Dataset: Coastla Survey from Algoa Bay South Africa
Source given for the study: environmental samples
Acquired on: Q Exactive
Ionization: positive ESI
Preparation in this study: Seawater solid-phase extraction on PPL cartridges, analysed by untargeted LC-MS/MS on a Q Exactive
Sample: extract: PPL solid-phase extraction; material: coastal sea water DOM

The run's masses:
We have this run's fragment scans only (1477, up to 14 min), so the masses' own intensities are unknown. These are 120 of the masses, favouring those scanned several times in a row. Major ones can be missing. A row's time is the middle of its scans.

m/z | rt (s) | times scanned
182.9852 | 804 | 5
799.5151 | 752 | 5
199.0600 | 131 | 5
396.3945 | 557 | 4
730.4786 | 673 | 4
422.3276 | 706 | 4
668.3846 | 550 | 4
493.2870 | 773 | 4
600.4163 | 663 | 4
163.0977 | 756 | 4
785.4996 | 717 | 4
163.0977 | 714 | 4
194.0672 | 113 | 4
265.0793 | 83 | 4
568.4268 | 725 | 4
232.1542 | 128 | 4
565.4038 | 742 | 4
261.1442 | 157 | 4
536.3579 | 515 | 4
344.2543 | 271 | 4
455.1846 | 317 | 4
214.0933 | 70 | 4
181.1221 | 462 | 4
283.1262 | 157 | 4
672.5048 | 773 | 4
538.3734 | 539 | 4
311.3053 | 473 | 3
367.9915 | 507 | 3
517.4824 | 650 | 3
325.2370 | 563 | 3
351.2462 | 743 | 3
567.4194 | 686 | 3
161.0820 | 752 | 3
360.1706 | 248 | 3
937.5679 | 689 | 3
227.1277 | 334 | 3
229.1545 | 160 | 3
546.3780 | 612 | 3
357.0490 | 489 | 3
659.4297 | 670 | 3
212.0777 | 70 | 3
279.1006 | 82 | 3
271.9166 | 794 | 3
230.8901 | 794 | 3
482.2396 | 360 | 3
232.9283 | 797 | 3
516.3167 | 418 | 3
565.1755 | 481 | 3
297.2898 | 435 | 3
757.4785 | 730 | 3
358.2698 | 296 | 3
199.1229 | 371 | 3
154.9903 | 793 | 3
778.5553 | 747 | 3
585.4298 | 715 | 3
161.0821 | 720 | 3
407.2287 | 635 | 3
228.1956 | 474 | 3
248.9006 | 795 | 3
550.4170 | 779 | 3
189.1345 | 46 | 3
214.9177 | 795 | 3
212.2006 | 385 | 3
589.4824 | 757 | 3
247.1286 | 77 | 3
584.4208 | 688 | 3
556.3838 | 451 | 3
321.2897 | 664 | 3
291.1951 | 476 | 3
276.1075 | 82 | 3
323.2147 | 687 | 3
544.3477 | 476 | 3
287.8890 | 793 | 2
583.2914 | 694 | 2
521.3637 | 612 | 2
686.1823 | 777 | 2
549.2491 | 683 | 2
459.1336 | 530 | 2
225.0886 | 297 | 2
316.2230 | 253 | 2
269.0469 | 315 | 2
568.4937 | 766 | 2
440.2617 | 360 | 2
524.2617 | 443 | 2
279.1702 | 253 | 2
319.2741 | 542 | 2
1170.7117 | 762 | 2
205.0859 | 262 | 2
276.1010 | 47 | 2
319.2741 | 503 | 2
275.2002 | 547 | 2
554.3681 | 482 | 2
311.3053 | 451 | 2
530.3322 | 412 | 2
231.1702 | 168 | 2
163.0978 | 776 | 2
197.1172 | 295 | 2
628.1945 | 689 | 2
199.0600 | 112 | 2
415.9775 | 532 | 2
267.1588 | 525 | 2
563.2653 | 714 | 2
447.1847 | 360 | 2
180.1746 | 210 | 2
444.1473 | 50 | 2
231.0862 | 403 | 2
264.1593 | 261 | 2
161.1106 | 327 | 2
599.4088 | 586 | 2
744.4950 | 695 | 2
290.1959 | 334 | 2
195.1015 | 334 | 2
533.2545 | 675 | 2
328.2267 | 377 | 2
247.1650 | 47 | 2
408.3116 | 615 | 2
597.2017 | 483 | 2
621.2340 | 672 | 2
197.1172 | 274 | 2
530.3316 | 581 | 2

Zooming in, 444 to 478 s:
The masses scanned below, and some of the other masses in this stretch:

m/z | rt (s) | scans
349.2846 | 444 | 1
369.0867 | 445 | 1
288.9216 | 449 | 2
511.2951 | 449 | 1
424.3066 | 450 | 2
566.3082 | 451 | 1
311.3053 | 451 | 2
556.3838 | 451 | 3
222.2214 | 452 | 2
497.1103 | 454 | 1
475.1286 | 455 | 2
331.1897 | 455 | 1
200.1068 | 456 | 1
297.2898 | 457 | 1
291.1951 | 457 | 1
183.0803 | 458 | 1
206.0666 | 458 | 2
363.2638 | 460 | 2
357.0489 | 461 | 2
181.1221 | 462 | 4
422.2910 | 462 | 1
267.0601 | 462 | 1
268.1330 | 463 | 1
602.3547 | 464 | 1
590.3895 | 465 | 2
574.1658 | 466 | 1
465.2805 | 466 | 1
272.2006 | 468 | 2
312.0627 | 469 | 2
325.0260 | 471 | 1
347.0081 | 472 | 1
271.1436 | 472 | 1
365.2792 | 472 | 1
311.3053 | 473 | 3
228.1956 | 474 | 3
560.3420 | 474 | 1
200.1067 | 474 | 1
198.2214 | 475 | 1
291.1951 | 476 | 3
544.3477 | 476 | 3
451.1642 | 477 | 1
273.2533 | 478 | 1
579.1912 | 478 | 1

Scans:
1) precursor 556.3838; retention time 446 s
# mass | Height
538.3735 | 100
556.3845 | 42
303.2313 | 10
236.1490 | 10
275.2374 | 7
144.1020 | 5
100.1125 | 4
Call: Ion formula probably C30H54NO8+.
Annotated peaks:
100.1125: C6H14N+
144.1020: C7H14NO2+
236.1490: C10H22NO5+
275.2374: C19H31O+
303.2313: C20H31O2+
538.3735: C30H52NO7+ loss of H2O
556.3845: precursor

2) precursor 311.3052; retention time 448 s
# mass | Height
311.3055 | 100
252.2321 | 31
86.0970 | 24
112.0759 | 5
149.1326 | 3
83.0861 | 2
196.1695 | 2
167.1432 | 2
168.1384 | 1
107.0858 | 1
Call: Ion C19H39N2O+, likely [M]+ of C19H39N2O; structure open.
Annotated peaks:
83.0861: C6H11+
86.0970: C5H12N+
112.0759: C6H10NO+
149.1326: C11H17+
167.1432: C11H19O+
196.1695: C12H22NO+
252.2321: C16H30NO+ loss of C3H9N
311.3055: precursor

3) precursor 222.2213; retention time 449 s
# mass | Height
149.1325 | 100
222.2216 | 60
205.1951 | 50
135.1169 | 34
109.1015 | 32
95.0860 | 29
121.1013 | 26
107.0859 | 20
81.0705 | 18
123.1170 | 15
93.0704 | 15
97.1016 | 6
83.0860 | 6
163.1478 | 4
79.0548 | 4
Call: Ion formula C15H28N+; adduct and structure open.
Annotated peaks:
79.0548: C6H7+
81.0705: C6H9+
83.0860: C6H11+
93.0704: C7H9+
95.0860: C7H11+
97.1016: C7H13+
107.0859: C8H11+
109.1015: C8H13+
121.1013: C9H13+
123.1170: C9H15+ loss of C6H13N
135.1169: C10H15+ loss of C5H13N
149.1325: C11H17+ loss of C4H11N
163.1478: C12H19+ loss of C3H9N
205.1951: C15H25+ loss of NH3
222.2216: precursor

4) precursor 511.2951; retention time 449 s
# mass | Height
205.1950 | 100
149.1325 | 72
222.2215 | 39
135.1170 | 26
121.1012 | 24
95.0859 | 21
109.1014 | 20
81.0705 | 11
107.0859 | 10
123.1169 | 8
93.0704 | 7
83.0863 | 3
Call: Candidate ion formulas, none certain: C33H39N2O3+ 0.60. If right, neutral C33H38N2O3, [M+H]+. Under C33H39N2O3+: fragment formulas: 222.2215 C15H28N+, 205.1950 C15H25+, 149.1325 C11H17+, 135.1170 C10H15+, 123.1169 C9H15+, 121.1012 C9H13+, 109.1014 C8H13+, 107.0859 C8H11+, 95.0859 C7H11+, 93.0704 C7H9+, 81.0705 C6H9+. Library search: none.

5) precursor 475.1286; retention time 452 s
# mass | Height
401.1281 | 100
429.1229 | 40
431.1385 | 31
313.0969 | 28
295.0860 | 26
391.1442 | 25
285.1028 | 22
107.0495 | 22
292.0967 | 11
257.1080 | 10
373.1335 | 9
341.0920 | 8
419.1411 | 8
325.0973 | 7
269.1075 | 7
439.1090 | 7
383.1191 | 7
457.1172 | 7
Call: Precursor loses CO2 to 431.1385, CH2O2 to 429.1229, C2H2O3 to 401.1281. Candidate ion formulas, none certain: C29H19N2O5+ 0.87. If right, neutral C29H18N2O5, [M+H]+. Under C29H19N2O5+: fragment formulas: 457.1172 C29H17N2O4+, 439.1090 C29H15N2O3+, 431.1385 C28H19N2O3+, 429.1229 C28H17N2O3+, 401.1281 C27H17N2O2+, 391.1442 C26H19N2O2+, 383.1191 C27H15N2O+, 373.1335 C26H17N2O+, 341.0920 C21H13N2O3+, 325.0973 C21H13N2O2+, 313.0969 C20H13N2O2+, 295.0860 C20H11N2O+, 285.1028 C19H13N2O+, 269.1075 C19H13N2+, 257.1080 C18H13N2+, 107.0495 C7H7O+. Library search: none.

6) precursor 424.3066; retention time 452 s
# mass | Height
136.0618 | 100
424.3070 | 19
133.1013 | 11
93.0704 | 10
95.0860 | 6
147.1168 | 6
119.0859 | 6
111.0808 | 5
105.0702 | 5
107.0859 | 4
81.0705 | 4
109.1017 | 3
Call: Ion C25H38N5O+, likely [M+H]+ of C25H37N5O; structure open.
Annotated peaks:
81.0705: C6H9+
93.0704: C7H9+
95.0860: C7H11+
105.0702: C8H9+
107.0859: C8H11+
111.0808: C7H11O+
119.0859: C9H11+
133.1013: C10H13+
136.0618: C5H6N5+
147.1168: C11H15+
424.3070: precursor

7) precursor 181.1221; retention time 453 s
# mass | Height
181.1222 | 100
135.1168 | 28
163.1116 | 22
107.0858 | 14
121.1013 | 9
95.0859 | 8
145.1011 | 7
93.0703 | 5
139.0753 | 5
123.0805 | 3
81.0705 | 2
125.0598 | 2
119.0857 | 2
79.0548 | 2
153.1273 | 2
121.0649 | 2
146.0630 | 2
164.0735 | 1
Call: C11H16O2, seen as [M+H]+. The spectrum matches Dihydroactinidiolide, C1=C2C(C)(C)CCCC2(C)OC1=O (MSI level 2).
Annotated peaks:
79.0548: C6H7+
81.0705: C6H9+
93.0703: C7H9+ loss of C4H8O2
95.0859: C7H11+ loss of C4H6O2
107.0858: C8H11+ loss of C3H6O2
119.0857: C9H11+ loss of C2H6O2
121.0649: C8H9O+ loss of C3H8O
121.1013: C9H13+ loss of C2H4O2
123.0805: C8H11O+ loss of C3H6O
125.0598: C7H9O2+ loss of C4H8
135.1168: C10H15+ loss of CH2O2
139.0753: C8H11O2+ loss of C3H6
145.1011: C11H13+ loss of 2 H2O
153.1273: C10H17O+ loss of CO
163.1116: C11H15O+ loss of H2O
181.1222: precursor

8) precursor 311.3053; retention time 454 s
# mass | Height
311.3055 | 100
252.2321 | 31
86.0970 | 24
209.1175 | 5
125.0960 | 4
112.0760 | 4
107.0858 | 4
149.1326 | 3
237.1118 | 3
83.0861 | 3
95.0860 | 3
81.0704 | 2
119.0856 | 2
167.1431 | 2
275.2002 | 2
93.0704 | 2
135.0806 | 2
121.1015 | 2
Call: Ion formula C19H39N2O+; adduct and structure open.
Annotated peaks:
81.0704: C6H9+
83.0861: C6H11+
86.0970: C5H12N+
93.0704: C7H9+
95.0860: C7H11+
107.0858: C8H11+
112.0760: C6H10NO+
119.0856: C9H11+
121.1015: C9H13+
125.0960: C8H13O+
135.0806: C9H11O+
149.1326: C11H17+
167.1431: C11H19O+
252.2321: C16H30NO+ loss of C3H9N
311.3055: precursor

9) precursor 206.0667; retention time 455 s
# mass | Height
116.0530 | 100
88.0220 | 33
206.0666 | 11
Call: Ion C8H16NOS2+, likely [M+H]+ of C8H15NOS2; structure open.
Annotated peaks:
88.0220: C3H6NS+
116.0530: C5H10NS+ loss of C3H6OS
206.0666: precursor

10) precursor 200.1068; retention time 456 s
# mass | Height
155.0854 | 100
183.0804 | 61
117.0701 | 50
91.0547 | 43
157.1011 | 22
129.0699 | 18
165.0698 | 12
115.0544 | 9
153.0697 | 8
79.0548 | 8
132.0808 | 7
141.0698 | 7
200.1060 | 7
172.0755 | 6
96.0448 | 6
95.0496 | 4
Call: Ion formula C13H14NO+; adduct and structure open.
Annotated peaks:
79.0548: C6H7+
91.0547: C7H7+
95.0496: C6H7O+
96.0448: C5H6NO+
115.0544: C9H7+ loss of C4H7NO
117.0701: C9H9+ loss of C4H5NO
129.0699: C10H9+ loss of C3H5NO
132.0808: C9H10N+ loss of C4H4O
141.0698: C11H9+ loss of C2H5NO
153.0697: C12H9+ loss of CH5NO
155.0854: C12H11+ loss of CH3NO
157.1011: C12H13+ loss of HNCO
165.0698: C13H9+ loss of H2O + NH3
172.0755: C11H10NO+ loss of C2H4
183.0804: C13H11O+ loss of NH3
200.1060: precursor

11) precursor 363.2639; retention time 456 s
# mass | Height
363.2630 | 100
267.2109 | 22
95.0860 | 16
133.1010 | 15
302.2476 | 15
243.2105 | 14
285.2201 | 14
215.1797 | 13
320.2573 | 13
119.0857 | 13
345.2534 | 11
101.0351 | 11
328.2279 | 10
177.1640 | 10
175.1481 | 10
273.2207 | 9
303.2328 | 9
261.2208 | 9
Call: Ion formula C21H35N2O3+; adduct and structure open. Class: Steroids and steroid derivatives.
Annotated peaks:
95.0860: C7H11+
101.0351: C3H5N2O2+
119.0857: C9H11+
133.1010: C10H13+
175.1481: C13H19+
177.1640: C13H21+
215.1797: C16H23+
243.2105: C18H27+
261.2208: C18H29O+
267.2109: C20H27+
273.2207: C19H29O+ loss of C2H6N2O2
302.2476: C20H32NO+ loss of CH3NO2
303.2328: C20H31O2+ loss of CH4N2O
328.2279: C21H30NO2+ loss of H2O + NH3
345.2534: C21H33N2O2+ loss of H2O
363.2630: precursor

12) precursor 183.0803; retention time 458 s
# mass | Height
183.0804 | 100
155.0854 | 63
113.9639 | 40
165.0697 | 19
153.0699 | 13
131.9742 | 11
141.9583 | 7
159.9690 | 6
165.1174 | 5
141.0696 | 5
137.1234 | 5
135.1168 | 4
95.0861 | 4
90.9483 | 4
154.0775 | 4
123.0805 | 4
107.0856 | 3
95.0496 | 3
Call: Ion formula C13H11O+; adduct and structure open.
Candidates for C13H10O [M+H]+, with the chance of each:
Fluorenol, OC1c2ccccc2-c2ccccc21, p=11%
1,3-dihydrocyclopenta[b]naphthalen-2-one, O=C1Cc2cc3ccccc3cc2C1, p=4%
1H-benzo[h]isochromene, C1=Cc2ccc3ccccc3c2CO1, p=4%
1,3-dihydrophenalen-2-one, O=C1Cc2cccc3cccc(c23)C1, p=4%
not listed, p=77%
Annotated peaks:
95.0496: C6H7O+ loss of C7H4
141.0696: C11H9+ loss of C2H2O
153.0699: C12H9+ loss of CH2O
155.0854: C12H11+ loss of CO
165.0697: C13H9+ loss of H2O
183.0804: precursor

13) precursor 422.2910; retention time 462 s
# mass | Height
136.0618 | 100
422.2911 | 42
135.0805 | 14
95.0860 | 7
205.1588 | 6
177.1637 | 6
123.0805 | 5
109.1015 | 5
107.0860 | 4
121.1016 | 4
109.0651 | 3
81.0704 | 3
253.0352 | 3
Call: Candidate ion formulas, none certain: C25H36N5O+ 0.53. Under C25H36N5O+: assigned ions: 205.1588 C14H21O+, 177.1637 C13H21+, 136.0618 C5H6N5+, 135.0805 C9H11O+, 123.0805 C8H11O+, 109.1015 C8H13+, 95.0860 C7H11+. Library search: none.

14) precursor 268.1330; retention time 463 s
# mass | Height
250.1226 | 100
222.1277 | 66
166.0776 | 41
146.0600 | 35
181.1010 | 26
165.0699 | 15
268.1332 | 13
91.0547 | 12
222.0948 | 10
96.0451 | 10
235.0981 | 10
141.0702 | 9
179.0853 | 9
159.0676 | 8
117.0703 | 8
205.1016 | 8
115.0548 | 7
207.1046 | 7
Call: Ion C17H18NO2+, likely [M+H]+ of C17H17NO2; structure open.
Annotated peaks:
91.0547: C7H7+
96.0451: C5H6NO+
115.0548: C9H7+
117.0703: C9H9+
141.0702: C11H9+
146.0600: C9H8NO+
165.0699: C13H9+
166.0776: C13H10+•
179.0853: C14H11+ loss of C3H7NO2
181.1010: C14H13+ loss of C3H5NO2
205.1016: C16H13+ loss of CH5NO2
222.1277: C16H16N+ loss of CH2O2
250.1226: C17H16NO+ loss of H2O
268.1332: precursor

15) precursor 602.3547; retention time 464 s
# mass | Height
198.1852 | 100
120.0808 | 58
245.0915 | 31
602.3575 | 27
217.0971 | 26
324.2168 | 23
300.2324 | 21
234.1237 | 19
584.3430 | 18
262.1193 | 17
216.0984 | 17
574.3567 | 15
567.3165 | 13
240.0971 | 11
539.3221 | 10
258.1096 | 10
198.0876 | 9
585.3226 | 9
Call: Ion formula C31H48N5O7+; adduct and structure open.
Annotated peaks:
120.0808: C8H10N+
198.0876: C8H12N3O3+
198.1852: C12H24NO+
216.0984: C8H14N3O4+
217.0971: C12H13N2O2+
234.1237: C12H16N3O2+
245.0915: C13H13N2O3+
258.1096: C10H16N3O5+
262.1193: C13H16N3O3+
300.2324: C20H30NO+
324.2168: C18H30NO4+
539.3221: C30H43N4O5+ loss of CH5NO2
567.3165: C31H43N4O6+ loss of H2O + NH3
584.3430: C31H46N5O6+ loss of H2O
602.3575: precursor

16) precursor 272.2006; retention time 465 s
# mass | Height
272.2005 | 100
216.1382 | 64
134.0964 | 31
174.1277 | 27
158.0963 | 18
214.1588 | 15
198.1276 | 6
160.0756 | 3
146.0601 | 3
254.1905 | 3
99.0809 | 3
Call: Ion C18H26NO+, likely [M+H]+ of C18H25NO; structure open.
Annotated peaks:
134.0964: C9H12N+
146.0601: C9H8NO+
158.0963: C11H12N+
160.0756: C10H10NO+
174.1277: C12H16N+ loss of C6H10O
198.1276: C14H16N+ loss of C4H10O
214.1588: C15H20N+ loss of C3H6O
216.1382: C14H18NO+ loss of C4H8
254.1905: C18H24N+ loss of H2O
272.2005: precursor

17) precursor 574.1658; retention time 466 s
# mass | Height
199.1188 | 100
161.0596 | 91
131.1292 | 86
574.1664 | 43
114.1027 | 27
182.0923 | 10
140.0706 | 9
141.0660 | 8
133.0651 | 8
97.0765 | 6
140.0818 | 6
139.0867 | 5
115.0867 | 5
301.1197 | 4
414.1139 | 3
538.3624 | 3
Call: Low-mass fragments fit 141.0660 C6H9N2O2+, 140.0818 C6H10N3O+, 140.0706 C7H10NO2+, 139.0867 C7H11N2O+, 131.1292 C5H15N4+, 114.1027 C5H12N3+, 97.0765 C5H9N2+. No confident formula. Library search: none.

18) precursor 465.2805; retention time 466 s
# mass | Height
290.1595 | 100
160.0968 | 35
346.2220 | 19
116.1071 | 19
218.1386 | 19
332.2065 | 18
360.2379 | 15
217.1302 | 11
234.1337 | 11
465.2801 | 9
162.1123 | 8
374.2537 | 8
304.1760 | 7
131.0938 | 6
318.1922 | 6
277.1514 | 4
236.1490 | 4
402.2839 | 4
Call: Low-mass fragments fit 162.1123 C7H16NO3+, 160.0968 C7H14NO3+, 116.1071 C6H14NO+. Candidate ion formulas, none certain: C21H41N2O9+ 0.47. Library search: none.

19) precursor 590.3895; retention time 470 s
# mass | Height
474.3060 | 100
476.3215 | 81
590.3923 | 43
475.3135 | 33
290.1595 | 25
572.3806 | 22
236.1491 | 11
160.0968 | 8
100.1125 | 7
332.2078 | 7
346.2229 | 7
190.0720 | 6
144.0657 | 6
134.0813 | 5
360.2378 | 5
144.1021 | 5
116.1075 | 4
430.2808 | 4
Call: Best formula C30H55NO10 as [M+H]+; not identified further.
Annotated peaks:
100.1125: C6H14N+
116.1075: C6H14NO+
134.0813: C5H12NO3+
144.0657: C6H10NO3+
144.1021: C7H14NO2+
160.0968: C7H14NO3+
190.0720: C7H12NO5+
236.1491: C10H22NO5+
290.1595: C13H24NO6+
332.2078: C16H30NO6+
346.2229: C17H32NO6+
360.2378: C18H34NO6+
430.2808: C22H40NO7+
474.3060: C24H44NO8+
476.3215: C24H46NO8+
572.3806: C30H54NO9+ loss of H2O
590.3923: precursor

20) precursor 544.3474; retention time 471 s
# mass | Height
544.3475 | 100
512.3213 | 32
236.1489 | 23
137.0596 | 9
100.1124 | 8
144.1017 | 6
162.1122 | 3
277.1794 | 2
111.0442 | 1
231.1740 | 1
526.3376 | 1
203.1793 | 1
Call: C28H50NO9+ fits the precursor's mass; [M+H]+ of C28H49NO9. Structure not assigned.
Annotated peaks:
100.1124: C6H14N+
111.0442: C6H7O2+
137.0596: C8H9O2+
144.1017: C7H14NO2+
162.1122: C7H16NO3+
231.1740: C16H23O+
236.1489: C10H22NO5+
277.1794: C17H25O3+
512.3213: C27H46NO8+ loss of CH4O
526.3376: C28H48NO8+ loss of H2O
544.3475: precursor

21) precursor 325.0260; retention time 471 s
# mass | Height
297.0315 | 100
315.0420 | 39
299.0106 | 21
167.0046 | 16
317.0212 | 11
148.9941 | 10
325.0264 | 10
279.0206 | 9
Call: Likely calcium adduct ion: CaC9H17O8S+.

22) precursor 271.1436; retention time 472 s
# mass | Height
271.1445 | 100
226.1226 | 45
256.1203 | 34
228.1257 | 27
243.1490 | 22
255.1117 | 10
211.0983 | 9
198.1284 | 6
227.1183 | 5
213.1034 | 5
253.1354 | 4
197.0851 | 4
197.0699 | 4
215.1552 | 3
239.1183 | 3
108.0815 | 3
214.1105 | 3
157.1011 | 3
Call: Ion C16H19N2O2+, likely [M+H]+ of C16H18N2O2; structure open.
Annotated peaks:
108.0815: C7H10N+
157.1011: C12H13+
198.1284: C14H16N+ loss of C2H3NO2
213.1034: C13H13N2O+ loss of C3H6O
215.1552: C14H19N2+ loss of C2O2
226.1226: C15H16NO+ loss of CH3NO
227.1183: C14H15N2O+ loss of C2H4O
228.1257: C14H16N2O+•
239.1183: C15H15N2O+ loss of CH4O
243.1490: C15H19N2O+ loss of CO
256.1203: C15H16N2O2+•
271.1445: precursor

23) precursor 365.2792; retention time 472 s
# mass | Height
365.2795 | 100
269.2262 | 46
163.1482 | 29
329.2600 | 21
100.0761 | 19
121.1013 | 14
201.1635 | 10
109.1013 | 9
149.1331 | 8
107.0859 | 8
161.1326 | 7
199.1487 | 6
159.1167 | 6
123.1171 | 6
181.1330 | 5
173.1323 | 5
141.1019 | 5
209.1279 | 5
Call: Ion formula probably C21H37N2O3+.
Annotated peaks:
100.0761: C5H10NO+
107.0859: C8H11+
109.1013: C8H13+
121.1013: C9H13+
123.1171: C9H15+
141.1019: C7H13N2O+
149.1331: C11H17+
159.1167: C12H15+
161.1326: C12H17+
163.1482: C12H19+
173.1323: C13H17+
181.1330: C10H17N2O+
199.1487: C15H19+
201.1635: C15H21+
209.1279: C11H17N2O2+
269.2262: C20H29+
329.2600: C21H33N2O+ loss of 2 H2O
365.2795: precursor

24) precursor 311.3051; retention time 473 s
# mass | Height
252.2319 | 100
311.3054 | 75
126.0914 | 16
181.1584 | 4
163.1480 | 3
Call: Ion formula C19H39N2O+; adduct and structure open.
Annotated peaks:
126.0914: C7H12NO+
252.2319: C16H30NO+ loss of C3H9N
311.3054: precursor

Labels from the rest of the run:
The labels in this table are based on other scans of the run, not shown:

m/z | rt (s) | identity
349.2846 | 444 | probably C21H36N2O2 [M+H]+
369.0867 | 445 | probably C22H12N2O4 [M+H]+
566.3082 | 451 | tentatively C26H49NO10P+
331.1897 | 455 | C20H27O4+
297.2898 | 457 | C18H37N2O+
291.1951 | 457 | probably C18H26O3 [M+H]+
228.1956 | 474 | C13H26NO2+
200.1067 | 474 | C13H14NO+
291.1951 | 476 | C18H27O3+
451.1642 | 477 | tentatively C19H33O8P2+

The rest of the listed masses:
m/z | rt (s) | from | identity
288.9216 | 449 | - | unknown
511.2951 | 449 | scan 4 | unknown
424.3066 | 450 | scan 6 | probably C25H37N5O [M+H]+
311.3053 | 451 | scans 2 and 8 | probably C19H39N2O [M]+
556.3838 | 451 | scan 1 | tentatively C30H54NO8+
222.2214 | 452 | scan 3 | C15H28N+
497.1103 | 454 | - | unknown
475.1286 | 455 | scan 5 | unknown
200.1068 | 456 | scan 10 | C13H14NO+
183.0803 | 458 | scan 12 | C13H11O+
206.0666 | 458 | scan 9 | probably C8H15NOS2 [M+H]+
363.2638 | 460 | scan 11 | C21H35N2O3+
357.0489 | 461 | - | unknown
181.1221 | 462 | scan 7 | putatively Dihydroactinidiolide, C11H16O2 [M+H]+
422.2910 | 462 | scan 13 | unknown
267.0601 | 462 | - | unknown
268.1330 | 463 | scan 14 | probably C17H17NO2 [M+H]+
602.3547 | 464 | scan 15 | C31H48N5O7+
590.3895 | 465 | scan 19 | probably C30H55NO10 [M+H]+
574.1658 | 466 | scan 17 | unknown
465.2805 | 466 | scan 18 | unknown
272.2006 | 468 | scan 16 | probably C18H25NO [M+H]+
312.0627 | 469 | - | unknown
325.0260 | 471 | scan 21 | probably a calcium adduct ion
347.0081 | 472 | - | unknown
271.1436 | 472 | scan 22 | probably C16H18N2O2 [M+H]+
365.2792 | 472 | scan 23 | tentatively C21H37N2O3+
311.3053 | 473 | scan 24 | C19H39N2O+
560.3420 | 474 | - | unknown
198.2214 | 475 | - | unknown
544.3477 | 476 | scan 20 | probably C28H49NO9 [M+H]+
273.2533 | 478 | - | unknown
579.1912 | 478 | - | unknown